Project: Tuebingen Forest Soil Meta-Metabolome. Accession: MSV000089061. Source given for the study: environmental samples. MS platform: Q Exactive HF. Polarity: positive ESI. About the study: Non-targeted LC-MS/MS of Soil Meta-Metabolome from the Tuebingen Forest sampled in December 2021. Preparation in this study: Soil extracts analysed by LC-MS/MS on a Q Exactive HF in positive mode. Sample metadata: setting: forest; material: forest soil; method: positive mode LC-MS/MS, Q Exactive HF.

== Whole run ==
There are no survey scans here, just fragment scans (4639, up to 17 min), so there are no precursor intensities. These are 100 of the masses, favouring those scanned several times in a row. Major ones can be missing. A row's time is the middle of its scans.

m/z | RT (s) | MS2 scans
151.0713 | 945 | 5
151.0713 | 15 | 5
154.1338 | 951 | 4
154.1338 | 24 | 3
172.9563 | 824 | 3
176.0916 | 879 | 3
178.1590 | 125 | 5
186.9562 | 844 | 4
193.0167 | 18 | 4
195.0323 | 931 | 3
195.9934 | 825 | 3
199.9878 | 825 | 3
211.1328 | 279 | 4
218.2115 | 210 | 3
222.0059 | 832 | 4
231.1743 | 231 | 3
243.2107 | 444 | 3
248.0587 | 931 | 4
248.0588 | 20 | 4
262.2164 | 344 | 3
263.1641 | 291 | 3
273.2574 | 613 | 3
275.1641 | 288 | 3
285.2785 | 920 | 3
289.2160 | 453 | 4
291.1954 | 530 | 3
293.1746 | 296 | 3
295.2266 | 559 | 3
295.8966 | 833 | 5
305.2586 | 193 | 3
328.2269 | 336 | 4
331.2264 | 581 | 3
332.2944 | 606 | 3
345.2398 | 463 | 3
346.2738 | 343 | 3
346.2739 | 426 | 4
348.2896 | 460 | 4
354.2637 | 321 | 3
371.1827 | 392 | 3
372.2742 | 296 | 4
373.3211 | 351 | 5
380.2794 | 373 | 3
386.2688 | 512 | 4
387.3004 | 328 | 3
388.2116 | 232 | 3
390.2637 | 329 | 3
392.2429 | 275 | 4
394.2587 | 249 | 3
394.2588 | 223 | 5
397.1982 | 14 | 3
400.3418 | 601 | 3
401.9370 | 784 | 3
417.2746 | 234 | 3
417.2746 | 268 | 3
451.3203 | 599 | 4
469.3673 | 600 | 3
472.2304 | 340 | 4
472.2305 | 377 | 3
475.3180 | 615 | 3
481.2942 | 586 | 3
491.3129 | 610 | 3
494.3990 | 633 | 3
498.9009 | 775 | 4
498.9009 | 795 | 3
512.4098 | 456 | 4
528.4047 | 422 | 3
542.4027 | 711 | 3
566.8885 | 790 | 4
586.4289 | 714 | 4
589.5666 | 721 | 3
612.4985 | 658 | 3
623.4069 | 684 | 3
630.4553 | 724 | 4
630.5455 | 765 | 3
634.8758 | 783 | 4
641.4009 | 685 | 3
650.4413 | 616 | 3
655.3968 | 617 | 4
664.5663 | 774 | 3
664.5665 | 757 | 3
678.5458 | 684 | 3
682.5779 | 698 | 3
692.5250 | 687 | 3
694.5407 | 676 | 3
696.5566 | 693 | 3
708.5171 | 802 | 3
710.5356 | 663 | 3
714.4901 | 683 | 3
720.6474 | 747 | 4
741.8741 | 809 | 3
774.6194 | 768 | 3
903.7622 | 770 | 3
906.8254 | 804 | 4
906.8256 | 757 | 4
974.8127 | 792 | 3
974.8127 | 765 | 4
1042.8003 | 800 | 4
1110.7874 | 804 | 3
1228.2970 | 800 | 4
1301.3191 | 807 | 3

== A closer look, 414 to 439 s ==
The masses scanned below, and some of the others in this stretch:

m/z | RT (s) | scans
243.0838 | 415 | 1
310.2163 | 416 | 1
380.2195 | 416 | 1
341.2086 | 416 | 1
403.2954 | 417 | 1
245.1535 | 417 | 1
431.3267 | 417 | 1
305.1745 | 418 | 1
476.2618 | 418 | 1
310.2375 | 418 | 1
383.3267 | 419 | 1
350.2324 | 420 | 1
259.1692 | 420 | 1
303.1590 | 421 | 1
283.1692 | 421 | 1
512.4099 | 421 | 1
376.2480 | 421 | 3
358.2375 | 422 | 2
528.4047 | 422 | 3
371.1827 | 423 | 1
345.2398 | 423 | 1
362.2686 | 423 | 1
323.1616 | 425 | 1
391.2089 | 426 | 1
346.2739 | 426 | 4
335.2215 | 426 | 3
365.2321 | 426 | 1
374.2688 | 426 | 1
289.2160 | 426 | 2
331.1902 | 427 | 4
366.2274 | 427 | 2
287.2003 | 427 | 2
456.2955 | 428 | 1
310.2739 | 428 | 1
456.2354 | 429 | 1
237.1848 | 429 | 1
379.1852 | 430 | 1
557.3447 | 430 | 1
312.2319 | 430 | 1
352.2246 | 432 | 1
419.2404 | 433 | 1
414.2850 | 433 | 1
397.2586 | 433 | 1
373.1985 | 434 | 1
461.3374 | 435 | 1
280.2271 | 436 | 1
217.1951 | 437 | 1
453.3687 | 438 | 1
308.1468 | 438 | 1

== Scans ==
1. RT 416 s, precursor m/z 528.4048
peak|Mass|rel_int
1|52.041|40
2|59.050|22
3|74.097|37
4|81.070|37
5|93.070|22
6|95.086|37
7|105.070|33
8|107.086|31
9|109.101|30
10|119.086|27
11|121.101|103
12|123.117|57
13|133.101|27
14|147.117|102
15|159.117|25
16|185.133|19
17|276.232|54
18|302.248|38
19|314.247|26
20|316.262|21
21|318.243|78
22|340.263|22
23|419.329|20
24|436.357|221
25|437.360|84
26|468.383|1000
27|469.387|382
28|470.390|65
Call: Ion formula probably C33H54NO4+. (p = 0.78).
Assigned peaks:
276.232 C18H30NO+
318.243 C20H32NO2+
436.357 C30H46NO+
468.383 C31H50NO2+

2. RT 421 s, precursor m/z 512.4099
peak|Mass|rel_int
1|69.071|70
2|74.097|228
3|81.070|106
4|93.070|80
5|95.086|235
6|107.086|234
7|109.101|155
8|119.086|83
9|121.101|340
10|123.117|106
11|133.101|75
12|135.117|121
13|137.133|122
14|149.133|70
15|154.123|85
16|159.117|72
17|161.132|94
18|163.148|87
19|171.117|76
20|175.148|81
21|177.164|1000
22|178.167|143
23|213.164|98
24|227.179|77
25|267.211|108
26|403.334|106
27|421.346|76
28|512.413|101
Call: Likely formula C33H53NO3 ([M+H]+, ion C33H54NO3+). (p = 0.75).
Assigned peaks:
69.071 C5H9+
74.097 C4H12N+
81.070 C6H9+
93.070 C7H9+
95.086 C7H11+
107.086 C8H11+
109.101 C8H13+
119.086 C9H11+
137.133 C10H17+
149.133 C11H17+
154.123 C9H16NO+
161.132 C12H17+
163.148 C12H19+
171.117 C13H15+
175.148 C13H19+
177.164 C13H21+
213.164 C16H21+
267.211 C20H27+
512.413 precursor

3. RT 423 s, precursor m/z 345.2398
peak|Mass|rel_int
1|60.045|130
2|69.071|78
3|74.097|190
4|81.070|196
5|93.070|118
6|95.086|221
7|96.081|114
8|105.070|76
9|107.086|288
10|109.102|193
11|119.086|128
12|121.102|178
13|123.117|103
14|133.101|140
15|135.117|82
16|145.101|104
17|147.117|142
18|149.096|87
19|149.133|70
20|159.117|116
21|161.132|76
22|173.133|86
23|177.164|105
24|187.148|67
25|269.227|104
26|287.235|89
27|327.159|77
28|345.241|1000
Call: Ion formula probably C20H34NaO3+. (p = 0.72).
Assigned peaks:
69.071 C5H9+
81.070 C6H9+
93.070 C7H9+
95.086 C7H11+
105.070 C8H9+
107.086 C8H11+
109.102 C8H13+
119.086 C9H11+
149.096 C10H13O+
149.133 C11H17+
161.132 C12H17+
177.164 C13H21+
187.148 C14H19+
269.227 C20H29+
287.235 C18H32NaO+
345.241 precursor

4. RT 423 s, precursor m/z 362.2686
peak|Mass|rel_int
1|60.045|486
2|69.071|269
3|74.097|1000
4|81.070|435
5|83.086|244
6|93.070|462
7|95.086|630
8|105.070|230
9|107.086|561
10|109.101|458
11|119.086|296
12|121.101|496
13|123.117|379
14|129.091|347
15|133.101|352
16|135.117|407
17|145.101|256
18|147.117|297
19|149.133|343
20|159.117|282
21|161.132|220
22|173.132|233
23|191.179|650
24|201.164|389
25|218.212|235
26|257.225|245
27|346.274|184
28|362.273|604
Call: By mass alone: 149.133 C11H17+, 129.091 C7H13O2+, 119.086 C9H11+, 109.101 C8H13+, 107.086 C8H11+, 105.070 C8H9+, 95.086 C7H11+, 93.070 C7H9+, 83.086 C6H11+, 81.070 C6H9+, 74.097 C4H12N+. No formula scored well. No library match.

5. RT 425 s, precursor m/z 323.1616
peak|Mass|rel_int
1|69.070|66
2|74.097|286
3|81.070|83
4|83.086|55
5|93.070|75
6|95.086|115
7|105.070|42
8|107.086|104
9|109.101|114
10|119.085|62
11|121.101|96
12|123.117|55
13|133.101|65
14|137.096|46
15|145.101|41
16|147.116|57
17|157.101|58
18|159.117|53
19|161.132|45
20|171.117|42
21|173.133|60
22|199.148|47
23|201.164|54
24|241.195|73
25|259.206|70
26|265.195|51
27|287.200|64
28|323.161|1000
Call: Composition C19H24NaO3+; not identified further. This ion alone may not settle the call. (p = 0.97).
Assigned peaks:
69.070 C5H9+
81.070 C6H9+
83.086 C6H11+
93.070 C7H9+
95.086 C7H11+
105.070 C8H9+
107.086 C8H11+
109.101 C8H13+
119.085 C9H11+
137.096 C9H13O+
157.101 C12H13+
161.132 C12H17+
171.117 C13H15+
199.148 C15H19+
201.164 C15H21+
323.161 precursor

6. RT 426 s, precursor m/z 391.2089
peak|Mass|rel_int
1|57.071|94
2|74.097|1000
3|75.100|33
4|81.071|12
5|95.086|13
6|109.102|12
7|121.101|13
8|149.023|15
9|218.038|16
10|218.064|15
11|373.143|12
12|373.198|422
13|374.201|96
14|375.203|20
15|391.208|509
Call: Likely formula C20H32O6 ([M+Na]+, ion C20H32NaO6+). Some main peaks are unassigned, so the spectrum may be mixed.

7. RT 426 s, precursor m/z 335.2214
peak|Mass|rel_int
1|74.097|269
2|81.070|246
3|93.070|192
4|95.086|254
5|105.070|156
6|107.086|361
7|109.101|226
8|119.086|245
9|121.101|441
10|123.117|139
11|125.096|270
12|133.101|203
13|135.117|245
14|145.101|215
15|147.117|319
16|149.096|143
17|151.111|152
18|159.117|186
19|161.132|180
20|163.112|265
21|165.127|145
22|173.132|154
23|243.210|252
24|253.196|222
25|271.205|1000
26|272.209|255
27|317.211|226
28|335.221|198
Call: Likely formula C20H30O4 ([M+H]+, ion C20H31O4+). (p = 0.94).
Possible structures for C20H30O4 [M+H]+ (probability):
C=CC1(C)CC(O)C2(CCC3C(C)(C(=O)O)CCCC3(C)C2=O)C1 (0.12)
CC1(C(=O)O)CCCC2(C)C3CCC4CC3(CCC12)CC4C(=O)O (0.10)
Agathic acid, C=C1CCC2C(C)(C(=O)O)CCCC2(C)C1CCC(C)=CC(=O)O (0.05)
CC12CCC3C4(C)CCCC(C)(C(=O)O)C4CCC3(C1)C(O)C2=O (0.04)
CC1C(=O)C23CCC4C(C)(C(=O)O)CCCC4(C)C2(O)CCC1C3 (0.04)
other (0.65)
Assigned peaks:
81.070 C6H9+
93.070 C7H9+
95.086 C7H11+
105.070 C8H9+
107.086 C8H11+
109.101 C8H13+
119.086 C9H11+
125.096 C8H13O+
149.096 C10H13O+
151.111 C10H15O+
161.132 C12H17+
163.112 C11H15O+
165.127 C11H17O+
253.196 C19H25+
271.205 C19H27O+
317.211 C20H29O3+
335.221 precursor

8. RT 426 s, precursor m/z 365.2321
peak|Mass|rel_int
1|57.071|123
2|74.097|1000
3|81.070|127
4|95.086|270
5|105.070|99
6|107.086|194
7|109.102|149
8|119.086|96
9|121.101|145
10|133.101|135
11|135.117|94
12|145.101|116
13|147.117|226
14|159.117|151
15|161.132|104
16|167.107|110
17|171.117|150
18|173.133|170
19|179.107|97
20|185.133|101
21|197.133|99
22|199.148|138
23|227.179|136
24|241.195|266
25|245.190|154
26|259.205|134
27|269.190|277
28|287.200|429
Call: Likely formula C21H32O5 ([M+H]+, ion C21H33O5+). (p = 0.90).
Assigned peaks:
57.071 C4H9+
81.070 C6H9+
95.086 C7H11+
105.070 C8H9+
107.086 C8H11+
109.102 C8H13+
119.086 C9H11+
161.132 C12H17+
167.107 C10H15O2+
171.117 C13H15+
179.107 C11H15O2+
185.133 C14H17+
197.133 C15H17+
199.148 C15H19+
227.179 C17H23+
241.195 C18H25+
245.190 C17H25O+
259.205 C18H27O+
269.190 C19H25O+
287.200 C19H27O2+

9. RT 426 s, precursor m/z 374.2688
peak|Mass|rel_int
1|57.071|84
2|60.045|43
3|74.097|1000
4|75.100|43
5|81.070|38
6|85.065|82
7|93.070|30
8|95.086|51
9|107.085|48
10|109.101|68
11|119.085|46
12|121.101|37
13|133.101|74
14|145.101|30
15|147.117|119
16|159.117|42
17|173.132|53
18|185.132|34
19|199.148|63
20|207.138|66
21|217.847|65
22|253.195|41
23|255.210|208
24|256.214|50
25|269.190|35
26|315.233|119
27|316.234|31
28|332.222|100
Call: Likely formula C23H35NO3 ([M+H]+, ion C23H36NO3+). (p = 0.82).
Assigned peaks:
57.071 C4H9+
60.045 C2H6NO+
74.097 C4H12N+
85.065 C5H9O+
95.086 C7H11+
107.085 C8H11+
109.101 C8H13+
119.085 C9H11+
199.148 C15H19+
207.138 C13H19O2+
253.195 C19H25+
255.210 C19H27+
315.233 C21H31O2+
332.222 C20H30NO3+

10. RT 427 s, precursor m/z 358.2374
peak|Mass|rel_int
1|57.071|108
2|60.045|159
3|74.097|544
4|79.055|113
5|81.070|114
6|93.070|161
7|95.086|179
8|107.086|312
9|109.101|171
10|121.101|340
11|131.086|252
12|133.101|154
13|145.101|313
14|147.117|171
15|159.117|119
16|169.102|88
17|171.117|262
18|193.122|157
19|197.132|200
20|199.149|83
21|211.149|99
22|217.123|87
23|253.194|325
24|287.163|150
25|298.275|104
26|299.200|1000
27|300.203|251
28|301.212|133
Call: Likely formula C22H31NO3 ([M+H]+, ion C22H32NO3+). (p = 0.80).
Assigned peaks:
57.071 C4H9+
60.045 C2H6NO+
74.097 C4H12N+
79.055 C6H7+
81.070 C6H9+
93.070 C7H9+
95.086 C7H11+
107.086 C8H11+
109.101 C8H13+
169.102 C13H13+
171.117 C13H15+
193.122 C12H17O2+
197.132 C15H17+
199.149 C15H19+
211.149 C16H19+
217.123 C14H17O2+

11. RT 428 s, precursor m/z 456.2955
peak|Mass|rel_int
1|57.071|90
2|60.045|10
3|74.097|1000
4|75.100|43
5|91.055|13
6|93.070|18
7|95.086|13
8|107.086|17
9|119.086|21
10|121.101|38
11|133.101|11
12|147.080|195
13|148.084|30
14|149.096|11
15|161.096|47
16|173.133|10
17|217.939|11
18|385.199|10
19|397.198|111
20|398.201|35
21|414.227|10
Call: Ion formula probably C24H42NO7+. This ion alone may not settle the call. (p = 0.87).
Assigned peaks:
57.071 C4H9+
74.097 C4H12N+
147.080 C10H11O+
161.096 C11H13O+

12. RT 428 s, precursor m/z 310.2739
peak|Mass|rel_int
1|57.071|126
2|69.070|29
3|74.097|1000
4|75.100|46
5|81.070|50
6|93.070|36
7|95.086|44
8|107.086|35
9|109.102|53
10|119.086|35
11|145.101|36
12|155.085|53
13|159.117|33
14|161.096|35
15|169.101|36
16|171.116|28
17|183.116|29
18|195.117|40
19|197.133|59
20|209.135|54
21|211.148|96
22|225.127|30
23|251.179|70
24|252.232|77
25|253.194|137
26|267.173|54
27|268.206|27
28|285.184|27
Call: Composition C19H36NO2+; not identified further. (p = 0.98).
Assigned peaks:
57.071 C4H9+
74.097 C4H12N+
81.070 C6H9+
95.086 C7H11+
109.102 C8H13+
252.232 C16H30NO+

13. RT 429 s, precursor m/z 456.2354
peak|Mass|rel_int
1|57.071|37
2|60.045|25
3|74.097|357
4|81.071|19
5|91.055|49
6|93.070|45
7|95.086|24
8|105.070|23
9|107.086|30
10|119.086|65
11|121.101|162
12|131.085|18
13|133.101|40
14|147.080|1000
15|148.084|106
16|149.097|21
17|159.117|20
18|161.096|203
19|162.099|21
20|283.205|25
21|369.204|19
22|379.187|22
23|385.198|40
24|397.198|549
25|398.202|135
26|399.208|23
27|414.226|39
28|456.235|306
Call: By mass alone: 161.096 C11H13O+, 147.080 C10H11O+, 119.086 C9H11+, 74.097 C4H12N+. Formula candidates: C24H35NNaO6+ 0.15. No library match.

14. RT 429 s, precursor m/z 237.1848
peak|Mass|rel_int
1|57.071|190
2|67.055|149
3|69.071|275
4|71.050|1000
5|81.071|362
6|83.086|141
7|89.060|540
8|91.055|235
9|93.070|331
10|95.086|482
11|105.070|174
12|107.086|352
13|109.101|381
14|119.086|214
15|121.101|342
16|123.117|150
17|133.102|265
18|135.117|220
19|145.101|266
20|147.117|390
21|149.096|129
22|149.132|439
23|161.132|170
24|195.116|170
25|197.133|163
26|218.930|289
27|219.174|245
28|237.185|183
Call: Composition C15H25O2+; not identified further. (p = 1.00).
Assigned peaks:
57.071 C4H9+
67.055 C5H7+
69.071 C5H9+
71.050 C4H7O+
81.071 C6H9+
83.086 C6H11+
91.055 C7H7+
93.070 C7H9+
95.086 C7H11+
105.070 C8H9+
107.086 C8H11+
109.101 C8H13+
119.086 C9H11+
149.096 C10H13O+
149.132 C11H17+
161.132 C12H17+
219.174 C15H23O+
237.185 precursor

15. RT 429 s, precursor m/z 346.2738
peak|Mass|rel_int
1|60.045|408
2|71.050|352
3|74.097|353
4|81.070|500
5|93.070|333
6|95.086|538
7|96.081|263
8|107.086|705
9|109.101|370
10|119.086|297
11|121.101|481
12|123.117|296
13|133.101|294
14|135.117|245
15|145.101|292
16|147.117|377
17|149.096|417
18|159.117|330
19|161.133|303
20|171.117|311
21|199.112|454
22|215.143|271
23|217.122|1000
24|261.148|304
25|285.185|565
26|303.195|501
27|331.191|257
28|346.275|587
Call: Composition C22H36NO2+; not identified further. (p = 0.99).
Assigned peaks:
60.045 C2H6NO+
71.050 C4H7O+
74.097 C4H12N+
81.070 C6H9+
93.070 C7H9+
95.086 C7H11+
96.081 C6H10N+
107.086 C8H11+
109.101 C8H13+
119.086 C9H11+
149.096 C10H13O+
161.133 C12H17+
171.117 C13H15+
215.143 C15H19O+
217.122 C14H17O2+
346.275 precursor

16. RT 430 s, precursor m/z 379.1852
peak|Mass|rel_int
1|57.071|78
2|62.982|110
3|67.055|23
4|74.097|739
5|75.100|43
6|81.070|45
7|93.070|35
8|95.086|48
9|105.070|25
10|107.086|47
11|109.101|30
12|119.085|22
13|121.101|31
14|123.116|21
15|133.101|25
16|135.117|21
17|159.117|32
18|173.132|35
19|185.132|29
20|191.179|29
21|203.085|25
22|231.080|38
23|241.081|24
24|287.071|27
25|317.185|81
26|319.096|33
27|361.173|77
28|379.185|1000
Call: By mass alone: 107.086 C8H11+, 95.086 C7H11+, 81.070 C6H9+, 74.097 C4H12N+. Formula candidates: C19H27N2O6+ 0.30. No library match.

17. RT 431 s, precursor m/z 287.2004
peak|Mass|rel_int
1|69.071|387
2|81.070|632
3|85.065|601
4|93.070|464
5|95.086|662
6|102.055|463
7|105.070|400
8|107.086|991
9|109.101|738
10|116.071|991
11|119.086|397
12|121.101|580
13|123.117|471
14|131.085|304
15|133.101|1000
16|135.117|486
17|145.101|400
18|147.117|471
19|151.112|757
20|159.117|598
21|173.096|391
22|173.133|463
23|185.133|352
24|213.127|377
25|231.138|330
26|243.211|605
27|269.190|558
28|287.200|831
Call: Composition C19H27O2+; not identified further. (p = 1.00).
Assigned peaks:
69.071 C5H9+
81.070 C6H9+
85.065 C5H9O+
93.070 C7H9+
95.086 C7H11+
105.070 C8H9+
107.086 C8H11+
109.101 C8H13+
119.086 C9H11+
151.112 C10H15O+
173.096 C12H13O+
185.133 C14H17+
213.127 C15H17O+
231.138 C15H19O2+
243.211 C18H27+
269.190 C19H25O+
287.200 precursor

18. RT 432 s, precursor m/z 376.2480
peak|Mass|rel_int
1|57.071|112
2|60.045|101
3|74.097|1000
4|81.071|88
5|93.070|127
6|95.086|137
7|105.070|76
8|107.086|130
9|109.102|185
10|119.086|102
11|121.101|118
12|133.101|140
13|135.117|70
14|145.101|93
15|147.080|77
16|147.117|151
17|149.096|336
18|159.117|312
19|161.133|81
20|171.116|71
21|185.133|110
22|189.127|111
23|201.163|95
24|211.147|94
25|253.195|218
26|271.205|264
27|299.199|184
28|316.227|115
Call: Composition C22H34NO4+; not identified further. (p = 0.99).
Assigned peaks:
57.071 C4H9+
60.045 C2H6NO+
74.097 C4H12N+
81.071 C6H9+
93.070 C7H9+
95.086 C7H11+
105.070 C8H9+
107.086 C8H11+
109.102 C8H13+
119.086 C9H11+
147.080 C10H11O+
149.096 C10H13O+
161.133 C12H17+
171.116 C13H15+
185.133 C14H17+
189.127 C13H17O+
201.163 C15H21+
253.195 C19H25+
316.227 C20H30NO2+

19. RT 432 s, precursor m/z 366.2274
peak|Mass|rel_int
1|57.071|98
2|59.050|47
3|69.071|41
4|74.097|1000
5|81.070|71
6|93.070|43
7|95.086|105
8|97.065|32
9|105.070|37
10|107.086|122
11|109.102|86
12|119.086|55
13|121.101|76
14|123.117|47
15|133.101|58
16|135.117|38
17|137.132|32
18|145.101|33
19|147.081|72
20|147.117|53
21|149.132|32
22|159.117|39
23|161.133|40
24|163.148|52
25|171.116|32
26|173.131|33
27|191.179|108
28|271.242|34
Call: Composition C20H32NO5+; not identified further. (p = 1.00).
Assigned peaks:
57.071 C4H9+
59.050 C3H7O+
69.071 C5H9+
81.070 C6H9+
93.070 C7H9+
95.086 C7H11+
107.086 C8H11+
109.102 C8H13+
119.086 C9H11+
147.081 C10H11O+
161.133 C12H17+
163.148 C12H19+
191.179 C14H23+

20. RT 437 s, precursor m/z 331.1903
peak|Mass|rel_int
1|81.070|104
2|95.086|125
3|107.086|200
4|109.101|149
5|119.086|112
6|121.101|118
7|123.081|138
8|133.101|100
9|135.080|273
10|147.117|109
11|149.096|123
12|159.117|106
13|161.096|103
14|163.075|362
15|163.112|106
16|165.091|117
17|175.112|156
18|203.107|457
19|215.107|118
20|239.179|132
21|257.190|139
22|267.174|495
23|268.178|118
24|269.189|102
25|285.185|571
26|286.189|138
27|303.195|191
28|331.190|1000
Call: Likely formula C20H26O4 ([M+H]+, ion C20H27O4+). (p = 0.84).
Possible structures for C20H26O4 [M+H]+ (probability):
C=C1C(=O)C23CCC4C(C)(C(=O)O)CCCC4(C)C2=CCC1(O)C3 (0.06)
CC1(C(=O)O)CCCC2(C)C1CCC1(C)c3cocc3C(=O)CC12 (0.04)
other (0.90)
Assigned peaks:
81.070 C6H9+
95.086 C7H11+
107.086 C8H11+
109.101 C8H13+
119.086 C9H11+
123.081 C8H11O+
135.080 C9H11O+
149.096 C10H13O+
161.096 C11H13O+
163.075 C10H11O2+
163.112 C11H15O+
165.091 C10H13O2+
175.112 C12H15O+
203.107 C13H15O2+
215.107 C14H15O2+
239.179 C18H23+
257.190 C18H25O+
267.174 C19H23O+
269.189 C19H25O+
285.185 C19H25O2+
303.195 C19H27O3+
331.190 precursor

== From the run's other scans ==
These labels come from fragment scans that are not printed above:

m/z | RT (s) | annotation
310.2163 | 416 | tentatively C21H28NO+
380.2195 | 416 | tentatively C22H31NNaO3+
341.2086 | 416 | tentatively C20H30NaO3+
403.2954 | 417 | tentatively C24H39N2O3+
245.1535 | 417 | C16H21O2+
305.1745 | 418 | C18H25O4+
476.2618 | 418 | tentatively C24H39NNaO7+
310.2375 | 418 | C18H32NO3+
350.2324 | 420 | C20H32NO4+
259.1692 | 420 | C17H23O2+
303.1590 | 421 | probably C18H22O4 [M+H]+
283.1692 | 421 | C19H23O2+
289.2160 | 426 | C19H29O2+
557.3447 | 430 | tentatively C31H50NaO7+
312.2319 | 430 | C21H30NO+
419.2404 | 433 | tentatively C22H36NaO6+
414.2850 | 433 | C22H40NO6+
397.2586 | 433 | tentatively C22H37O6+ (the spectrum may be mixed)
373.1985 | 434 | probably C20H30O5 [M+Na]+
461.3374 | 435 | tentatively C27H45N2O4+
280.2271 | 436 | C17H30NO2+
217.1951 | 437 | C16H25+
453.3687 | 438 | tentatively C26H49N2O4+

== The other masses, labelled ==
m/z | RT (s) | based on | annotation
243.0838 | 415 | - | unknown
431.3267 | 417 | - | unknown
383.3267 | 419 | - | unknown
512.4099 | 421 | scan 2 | probably C33H53NO3 [M+H]+
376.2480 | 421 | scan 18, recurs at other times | C22H34NO4+ (perhaps background, or a peak's tail)
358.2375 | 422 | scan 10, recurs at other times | probably C22H31NO3 [M+H]+ (perhaps background, or a peak's tail)
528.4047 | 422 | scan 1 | tentatively C33H54NO4+
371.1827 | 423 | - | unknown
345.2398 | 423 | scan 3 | tentatively C20H34NaO3+
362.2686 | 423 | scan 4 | unknown
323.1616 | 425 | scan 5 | probably C19H24NaO3+
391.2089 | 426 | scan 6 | probably C20H32O6 [M+Na]+ (the spectrum may be mixed)
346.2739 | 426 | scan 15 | C22H36NO2+
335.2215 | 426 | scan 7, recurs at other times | probably C20H30O4 [M+H]+ (perhaps background, or a peak's tail)
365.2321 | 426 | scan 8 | probably C21H32O5 [M+H]+
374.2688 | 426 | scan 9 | probably C23H35NO3 [M+H]+
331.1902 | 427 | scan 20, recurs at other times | probably C20H26O4 [M+H]+ (perhaps background, or a peak's tail)
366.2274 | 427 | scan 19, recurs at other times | C20H32NO5+ (perhaps background, or a peak's tail)
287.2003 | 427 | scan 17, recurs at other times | C19H27O2+ (perhaps background, or a peak's tail)
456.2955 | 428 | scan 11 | tentatively C24H42NO7+
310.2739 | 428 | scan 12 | C19H36NO2+
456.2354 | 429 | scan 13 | unknown
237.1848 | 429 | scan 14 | C15H25O2+
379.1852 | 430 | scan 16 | unknown
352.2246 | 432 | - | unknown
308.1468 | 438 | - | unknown